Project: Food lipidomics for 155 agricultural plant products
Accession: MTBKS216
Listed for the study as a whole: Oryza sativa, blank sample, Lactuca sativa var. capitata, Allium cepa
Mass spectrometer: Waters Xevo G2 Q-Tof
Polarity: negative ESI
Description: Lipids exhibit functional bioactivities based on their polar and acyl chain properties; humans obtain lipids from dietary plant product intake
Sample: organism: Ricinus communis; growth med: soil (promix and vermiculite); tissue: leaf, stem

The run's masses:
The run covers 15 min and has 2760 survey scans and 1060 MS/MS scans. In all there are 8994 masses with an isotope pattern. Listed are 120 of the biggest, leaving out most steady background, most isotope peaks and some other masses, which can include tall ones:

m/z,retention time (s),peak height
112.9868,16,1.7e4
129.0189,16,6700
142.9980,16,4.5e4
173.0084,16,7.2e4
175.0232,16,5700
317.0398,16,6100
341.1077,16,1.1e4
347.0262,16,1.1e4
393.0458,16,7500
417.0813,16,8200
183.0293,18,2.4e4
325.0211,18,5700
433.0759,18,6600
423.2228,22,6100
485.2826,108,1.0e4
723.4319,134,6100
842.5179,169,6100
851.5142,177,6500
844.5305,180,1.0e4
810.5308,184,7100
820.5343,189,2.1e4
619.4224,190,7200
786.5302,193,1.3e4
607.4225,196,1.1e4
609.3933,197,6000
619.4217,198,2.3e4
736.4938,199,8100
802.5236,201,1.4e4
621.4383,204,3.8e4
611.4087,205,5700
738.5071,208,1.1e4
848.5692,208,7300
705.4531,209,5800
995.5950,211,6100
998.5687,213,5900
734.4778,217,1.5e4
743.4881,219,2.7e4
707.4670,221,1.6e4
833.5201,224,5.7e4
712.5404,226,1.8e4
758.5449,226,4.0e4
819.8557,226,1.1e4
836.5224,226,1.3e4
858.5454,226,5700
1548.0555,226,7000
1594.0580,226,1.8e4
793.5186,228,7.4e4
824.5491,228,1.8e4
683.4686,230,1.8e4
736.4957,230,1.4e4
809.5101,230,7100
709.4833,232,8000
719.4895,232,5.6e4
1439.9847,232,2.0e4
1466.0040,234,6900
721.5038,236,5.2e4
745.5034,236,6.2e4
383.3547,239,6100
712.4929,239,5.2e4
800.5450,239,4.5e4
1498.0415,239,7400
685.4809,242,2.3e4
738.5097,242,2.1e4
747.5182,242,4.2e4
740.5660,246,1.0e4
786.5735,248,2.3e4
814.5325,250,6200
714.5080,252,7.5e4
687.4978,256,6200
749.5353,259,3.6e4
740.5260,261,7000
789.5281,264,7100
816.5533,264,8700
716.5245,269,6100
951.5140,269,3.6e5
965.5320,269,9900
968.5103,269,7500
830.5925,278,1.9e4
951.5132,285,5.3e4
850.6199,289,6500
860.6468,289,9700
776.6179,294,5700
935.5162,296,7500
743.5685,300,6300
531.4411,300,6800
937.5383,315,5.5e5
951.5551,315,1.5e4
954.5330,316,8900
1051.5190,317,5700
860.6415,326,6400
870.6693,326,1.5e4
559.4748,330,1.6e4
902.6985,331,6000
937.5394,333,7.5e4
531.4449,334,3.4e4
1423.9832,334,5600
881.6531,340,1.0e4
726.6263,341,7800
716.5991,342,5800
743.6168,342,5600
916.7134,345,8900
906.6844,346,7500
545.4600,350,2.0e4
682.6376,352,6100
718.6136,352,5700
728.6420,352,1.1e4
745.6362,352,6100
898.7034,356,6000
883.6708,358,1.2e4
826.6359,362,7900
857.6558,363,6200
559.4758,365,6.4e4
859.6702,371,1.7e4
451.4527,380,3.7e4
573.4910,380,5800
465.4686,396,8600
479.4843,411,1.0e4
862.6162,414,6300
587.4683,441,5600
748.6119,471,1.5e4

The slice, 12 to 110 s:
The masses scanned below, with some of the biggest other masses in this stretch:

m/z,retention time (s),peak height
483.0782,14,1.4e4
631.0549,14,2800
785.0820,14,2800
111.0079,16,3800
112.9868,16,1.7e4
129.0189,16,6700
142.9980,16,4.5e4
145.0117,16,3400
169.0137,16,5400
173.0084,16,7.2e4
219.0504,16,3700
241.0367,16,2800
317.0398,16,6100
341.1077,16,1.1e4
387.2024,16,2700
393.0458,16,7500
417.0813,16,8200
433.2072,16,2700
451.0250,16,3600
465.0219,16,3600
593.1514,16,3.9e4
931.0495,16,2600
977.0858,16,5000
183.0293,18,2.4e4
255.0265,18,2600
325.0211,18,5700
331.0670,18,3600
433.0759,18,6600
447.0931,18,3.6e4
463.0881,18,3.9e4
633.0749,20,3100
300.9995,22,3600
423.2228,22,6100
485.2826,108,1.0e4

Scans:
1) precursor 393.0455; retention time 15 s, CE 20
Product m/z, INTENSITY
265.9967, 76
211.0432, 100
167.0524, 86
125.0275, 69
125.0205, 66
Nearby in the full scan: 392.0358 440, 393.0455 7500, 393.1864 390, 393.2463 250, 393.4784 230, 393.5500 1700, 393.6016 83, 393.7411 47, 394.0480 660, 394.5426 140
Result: Reads as multiply charged ion. This ion alone may not settle the call.

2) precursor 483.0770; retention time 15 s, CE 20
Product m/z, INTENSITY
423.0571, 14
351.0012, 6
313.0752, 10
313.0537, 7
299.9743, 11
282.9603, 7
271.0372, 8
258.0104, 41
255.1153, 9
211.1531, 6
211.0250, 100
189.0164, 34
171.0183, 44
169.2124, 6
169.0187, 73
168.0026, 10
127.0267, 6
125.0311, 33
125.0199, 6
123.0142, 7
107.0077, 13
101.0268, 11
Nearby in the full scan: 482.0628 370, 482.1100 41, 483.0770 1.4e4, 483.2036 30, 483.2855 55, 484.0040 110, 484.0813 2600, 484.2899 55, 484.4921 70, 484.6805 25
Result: The ion is C20H19O14-. Much of the strong signal is not assigned to this ion.

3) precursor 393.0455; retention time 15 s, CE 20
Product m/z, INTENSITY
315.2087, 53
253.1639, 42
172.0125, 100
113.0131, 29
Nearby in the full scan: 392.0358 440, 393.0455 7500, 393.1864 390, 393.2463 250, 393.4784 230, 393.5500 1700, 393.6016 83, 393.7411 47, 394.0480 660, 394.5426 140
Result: Reads as multiply charged ion. This ion alone may not settle the call.

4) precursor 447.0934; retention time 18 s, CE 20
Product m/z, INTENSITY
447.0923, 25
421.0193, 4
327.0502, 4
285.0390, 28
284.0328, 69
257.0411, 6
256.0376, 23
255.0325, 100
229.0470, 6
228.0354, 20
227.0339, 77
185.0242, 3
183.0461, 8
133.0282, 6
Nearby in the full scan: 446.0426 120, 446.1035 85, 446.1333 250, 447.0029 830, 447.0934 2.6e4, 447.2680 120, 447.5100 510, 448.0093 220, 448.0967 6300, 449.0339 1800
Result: Kaempferol-3-O-glucoside, C21H20O11, [M-H]-, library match (level 2). SMILES O=c1c(OC2OC(CO)C(O)C(O)C2O)c(-c2ccc(O)cc2)oc2cc(O)cc(O)c12 No standard was run, so an isomer is possible. Compound class: Phenylpropanoids and polyketides > Flavonoids.
Peak formulas, by exact mass:
m/z 183.0461 C12H7O2-
m/z 227.0339 C13H7O4-
m/z 284.0328 C15H8O6-•
m/z 447.0923 C21H19O11- (precursor)

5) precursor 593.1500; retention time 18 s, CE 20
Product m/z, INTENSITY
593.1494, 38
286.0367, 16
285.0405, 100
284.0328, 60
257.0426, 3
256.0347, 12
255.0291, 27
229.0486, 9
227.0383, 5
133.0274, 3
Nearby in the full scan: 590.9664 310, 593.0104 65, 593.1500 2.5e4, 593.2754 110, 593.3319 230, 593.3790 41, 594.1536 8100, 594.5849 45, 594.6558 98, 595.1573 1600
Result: Level 2: kaempferol-3-O-rutinoside | C27H30O15 | [M-H]- | CC1OC(OCC2OC(Oc3c(-c4ccc(O)cc4)oc4cc(O)cc(O)c4c3=O)C(O)C(O)C2O)C(O)C(O)C1O Alternative with the same formula: Kaempferol-3-O-glucoside-3''-rhamnoside (CC1OC(OC2C(O)C(CO)OC(Oc3c(-c4ccc(O)cc4)oc4cc(O)cc(O)c4c3=O)C2O)C(O)C(O)C1O).
Peak formulas, by exact mass:
m/z 284.0328 C15H8O6-•
m/z 285.0405 C15H9O6-
m/z 593.1494 C27H29O15- (precursor)

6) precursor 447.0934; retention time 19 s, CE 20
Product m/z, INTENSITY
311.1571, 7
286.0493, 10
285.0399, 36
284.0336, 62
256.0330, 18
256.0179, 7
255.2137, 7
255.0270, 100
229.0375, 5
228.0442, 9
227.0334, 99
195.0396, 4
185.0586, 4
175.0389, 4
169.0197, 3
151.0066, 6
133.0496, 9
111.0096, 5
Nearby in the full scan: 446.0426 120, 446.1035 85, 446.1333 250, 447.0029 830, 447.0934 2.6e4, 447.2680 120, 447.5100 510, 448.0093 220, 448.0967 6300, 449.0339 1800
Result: Likely Kaempferol-3-O-glucoside, O=c1c(OC2OC(CO)C(O)C(O)C2O)c(-c2ccc(O)cc2)oc2cc(O)cc(O)c12 or a close isomer (C21H20O11, [M-H]-). Likely class: Flavonoids.
Peak formulas, by exact mass:
m/z 111.0096 C5H3O3-
m/z 133.0496 C5H9O4-
m/z 175.0389 C10H7O3-
m/z 227.0334 C13H7O4-
m/z 284.0336 C15H8O6-•
m/z 285.0399 C15H9O6-

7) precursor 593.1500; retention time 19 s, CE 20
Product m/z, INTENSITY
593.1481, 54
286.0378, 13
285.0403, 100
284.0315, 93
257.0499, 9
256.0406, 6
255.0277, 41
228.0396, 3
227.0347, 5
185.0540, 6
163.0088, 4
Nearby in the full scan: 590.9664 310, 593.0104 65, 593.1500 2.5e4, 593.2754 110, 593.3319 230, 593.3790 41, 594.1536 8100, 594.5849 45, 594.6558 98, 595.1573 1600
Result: Putatively kaempferol-3-O-rutinoside (C27H30O15, [M-H]-): CC1OC(OCC2OC(Oc3c(-c4ccc(O)cc4)oc4cc(O)cc(O)c4c3=O)C(O)C(O)C2O)C(O)C(O)C1O The spectrum does not separate it from Kaempferol-3-O-glucoside-3''-rhamnoside (CC1OC(OC2C(O)C(CO)OC(Oc3c(-c4ccc(O)cc4)oc4cc(O)cc(O)c4c3=O)C2O)C(O)C(O)C1O). Compound class: Flavonoids.
Peak formulas, by exact mass:
m/z 227.0347 C13H7O4-
m/z 257.0499 C7H13O10-
m/z 284.0315 C15H8O6-•
m/z 285.0403 C15H9O6-
m/z 593.1481 C27H29O15- (precursor)

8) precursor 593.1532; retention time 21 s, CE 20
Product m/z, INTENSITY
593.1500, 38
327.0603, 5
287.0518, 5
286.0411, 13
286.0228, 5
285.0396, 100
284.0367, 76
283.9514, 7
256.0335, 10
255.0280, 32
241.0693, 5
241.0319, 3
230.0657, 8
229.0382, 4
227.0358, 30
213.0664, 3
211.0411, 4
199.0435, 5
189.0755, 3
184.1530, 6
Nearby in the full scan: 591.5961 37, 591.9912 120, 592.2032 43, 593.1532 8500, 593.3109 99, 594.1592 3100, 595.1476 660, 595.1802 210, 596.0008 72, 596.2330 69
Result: Tentatively kaempferol-3-O-rutinoside, CC1OC(OCC2OC(Oc3c(-c4ccc(O)cc4)oc4cc(O)cc(O)c4c3=O)C(O)C(O)C2O)C(O)C(O)C1O or a related isomer (C27H30O15, [M-H]-). Likely class: Flavonoids.
Peak formulas, by exact mass:
m/z 227.0358 C13H7O4-
m/z 285.0396 C15H9O6-
m/z 593.1500 C27H29O15- (precursor)

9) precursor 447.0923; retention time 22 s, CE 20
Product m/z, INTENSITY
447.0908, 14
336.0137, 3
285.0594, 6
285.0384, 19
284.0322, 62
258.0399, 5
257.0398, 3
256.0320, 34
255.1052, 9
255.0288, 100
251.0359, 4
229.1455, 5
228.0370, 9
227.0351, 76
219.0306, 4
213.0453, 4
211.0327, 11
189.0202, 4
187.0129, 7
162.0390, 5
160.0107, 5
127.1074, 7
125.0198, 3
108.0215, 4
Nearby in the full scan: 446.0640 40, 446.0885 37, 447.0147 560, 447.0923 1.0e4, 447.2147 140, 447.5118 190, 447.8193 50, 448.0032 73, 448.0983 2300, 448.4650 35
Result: Level 2: Kaempferol-3-O-glucoside | C21H20O11 | [M-H]- | o1c(-c2ccc(O)cc2)c(OC2OC(CO)C(O)C(O)C2O)c(=O)c2c(O)cc(O)cc12 No standard was run, so an isomer is possible. (Flavonoids).
Peak formulas, by exact mass:
m/z 227.0351 C13H7O4-
m/z 284.0322 C15H8O6-•
m/z 447.0908 C21H19O11- (precursor)

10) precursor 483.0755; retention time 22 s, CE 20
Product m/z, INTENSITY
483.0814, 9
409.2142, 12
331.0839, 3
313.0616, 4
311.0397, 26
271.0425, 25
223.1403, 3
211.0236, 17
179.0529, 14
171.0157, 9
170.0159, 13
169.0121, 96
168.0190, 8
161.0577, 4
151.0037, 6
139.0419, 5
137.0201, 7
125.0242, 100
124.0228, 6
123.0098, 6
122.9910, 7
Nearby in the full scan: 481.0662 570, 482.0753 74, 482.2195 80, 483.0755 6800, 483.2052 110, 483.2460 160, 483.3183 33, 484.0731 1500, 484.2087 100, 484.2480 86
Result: Tentatively O=C(OCC1OC(OC(=O)c2cc(O)c(O)c(O)c2)C(O)C(O)C1O)c1cc(O)c(O)c(O)c1 or a related isomer (C20H20O14, [M-H]-).

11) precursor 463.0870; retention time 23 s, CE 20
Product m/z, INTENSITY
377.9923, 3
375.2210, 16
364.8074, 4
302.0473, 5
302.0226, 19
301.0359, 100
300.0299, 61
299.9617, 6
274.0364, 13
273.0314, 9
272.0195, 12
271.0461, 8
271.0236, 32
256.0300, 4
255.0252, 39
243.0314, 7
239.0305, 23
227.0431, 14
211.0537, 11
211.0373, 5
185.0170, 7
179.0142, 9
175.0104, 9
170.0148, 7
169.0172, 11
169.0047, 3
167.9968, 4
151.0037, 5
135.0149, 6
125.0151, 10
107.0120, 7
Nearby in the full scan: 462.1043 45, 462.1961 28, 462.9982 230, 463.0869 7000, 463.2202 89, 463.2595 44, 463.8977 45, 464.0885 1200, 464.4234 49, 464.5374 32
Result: The ion is C21H19O12-.

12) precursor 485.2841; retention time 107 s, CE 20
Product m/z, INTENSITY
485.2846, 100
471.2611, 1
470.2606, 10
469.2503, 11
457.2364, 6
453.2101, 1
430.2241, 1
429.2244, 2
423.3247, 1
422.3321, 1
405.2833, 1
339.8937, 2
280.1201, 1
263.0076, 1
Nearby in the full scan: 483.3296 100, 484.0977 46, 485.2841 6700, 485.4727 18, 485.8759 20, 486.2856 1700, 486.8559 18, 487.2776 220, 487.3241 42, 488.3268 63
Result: [M-H]- of C29H43O4P; best candidate, uncertain: CC(C)(C)c1cc2c(c(C(C)(C)C)c1)OP(=O)(O)Oc1c(cc(C(C)(C)C)cc1C(C)(C)C)C2. This scan alone may not settle the call.
Peak formulas, by exact mass:
m/z 469.2503 C28H38O4P- (loss of CH4)
m/z 470.2606 C28H39O4P-•
m/z 485.2846 C29H42O4P- (precursor)
Possible structures for C29H43O4P [M-H]- (probability):
CC(C)(C)c1cc2c(c(C(C)(C)C)c1)OP(=O)(O)Oc1c(cc(C(C)(C)C)cc1C(C)(C)C)C2: 0.58
none of these: 0.42

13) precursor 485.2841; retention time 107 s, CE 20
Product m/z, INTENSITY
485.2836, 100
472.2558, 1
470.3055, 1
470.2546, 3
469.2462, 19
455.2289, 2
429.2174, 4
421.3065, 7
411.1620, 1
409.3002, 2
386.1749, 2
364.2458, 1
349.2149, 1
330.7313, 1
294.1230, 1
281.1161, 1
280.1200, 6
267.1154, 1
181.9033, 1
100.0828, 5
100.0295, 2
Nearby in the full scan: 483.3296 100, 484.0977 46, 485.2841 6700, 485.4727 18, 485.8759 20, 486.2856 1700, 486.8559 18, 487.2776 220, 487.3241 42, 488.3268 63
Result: Best ion formula, uncertain: C29H42O4P-. This scan alone may not settle the call.

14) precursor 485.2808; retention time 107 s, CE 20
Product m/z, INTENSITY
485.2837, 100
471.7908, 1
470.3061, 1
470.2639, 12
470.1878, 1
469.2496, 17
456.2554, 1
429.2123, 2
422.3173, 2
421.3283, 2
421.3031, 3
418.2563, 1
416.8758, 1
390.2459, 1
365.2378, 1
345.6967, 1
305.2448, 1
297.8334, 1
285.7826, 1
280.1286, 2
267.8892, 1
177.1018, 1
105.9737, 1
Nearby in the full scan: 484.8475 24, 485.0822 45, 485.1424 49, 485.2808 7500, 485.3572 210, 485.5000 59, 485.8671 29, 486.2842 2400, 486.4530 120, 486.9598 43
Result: Best ion formula, uncertain: C29H42O4P-. This scan alone may not settle the call.

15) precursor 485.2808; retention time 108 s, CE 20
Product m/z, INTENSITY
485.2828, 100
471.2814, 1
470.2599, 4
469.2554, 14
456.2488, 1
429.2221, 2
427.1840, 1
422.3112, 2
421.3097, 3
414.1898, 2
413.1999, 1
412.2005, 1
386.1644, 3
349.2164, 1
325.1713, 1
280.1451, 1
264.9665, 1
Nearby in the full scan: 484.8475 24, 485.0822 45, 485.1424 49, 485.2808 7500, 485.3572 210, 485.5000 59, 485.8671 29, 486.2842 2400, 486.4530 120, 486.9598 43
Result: Best ion formula, uncertain: C29H42O4P-. This scan alone may not settle the call.

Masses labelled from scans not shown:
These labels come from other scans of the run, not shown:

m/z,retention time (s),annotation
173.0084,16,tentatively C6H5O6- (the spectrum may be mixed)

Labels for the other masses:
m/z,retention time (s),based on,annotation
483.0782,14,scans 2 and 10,"tentatively O=C(OCC1OC(OC(=O)c2cc(O)c(O)c(O)c2)C(O)C(O)C1O)c1cc(O)c(O)c(O)c1 or an isomer, C20H20O14 [M-H]-"
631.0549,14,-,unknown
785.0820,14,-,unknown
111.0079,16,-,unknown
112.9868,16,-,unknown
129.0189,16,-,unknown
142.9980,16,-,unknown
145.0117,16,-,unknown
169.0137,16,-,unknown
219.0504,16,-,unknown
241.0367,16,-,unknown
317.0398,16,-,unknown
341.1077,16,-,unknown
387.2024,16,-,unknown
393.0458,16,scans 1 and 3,probably a multiply charged ion
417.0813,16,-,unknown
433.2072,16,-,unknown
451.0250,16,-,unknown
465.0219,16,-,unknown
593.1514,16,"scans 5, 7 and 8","putatively kaempferol-3-O-rutinoside or an isomer, C27H30O15 [M-H]-"
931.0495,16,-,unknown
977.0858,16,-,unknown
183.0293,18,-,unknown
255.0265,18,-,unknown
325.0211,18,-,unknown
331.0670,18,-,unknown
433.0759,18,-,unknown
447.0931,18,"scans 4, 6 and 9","putatively Kaempferol-3-O-glucoside or an isomer, C21H20O11 [M-H]-"
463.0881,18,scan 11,probably C21H19O12-
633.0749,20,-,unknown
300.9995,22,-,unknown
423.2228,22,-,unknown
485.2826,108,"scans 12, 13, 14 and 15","tentatively CC(C)(C)c1cc2c(c(C(C)(C)C)c1)OP(=O)(O)Oc1c(cc(C(C)(C)C)cc1C(C)(C)C)C2, C29H43O4P [M-H]-, usually a lab contaminant"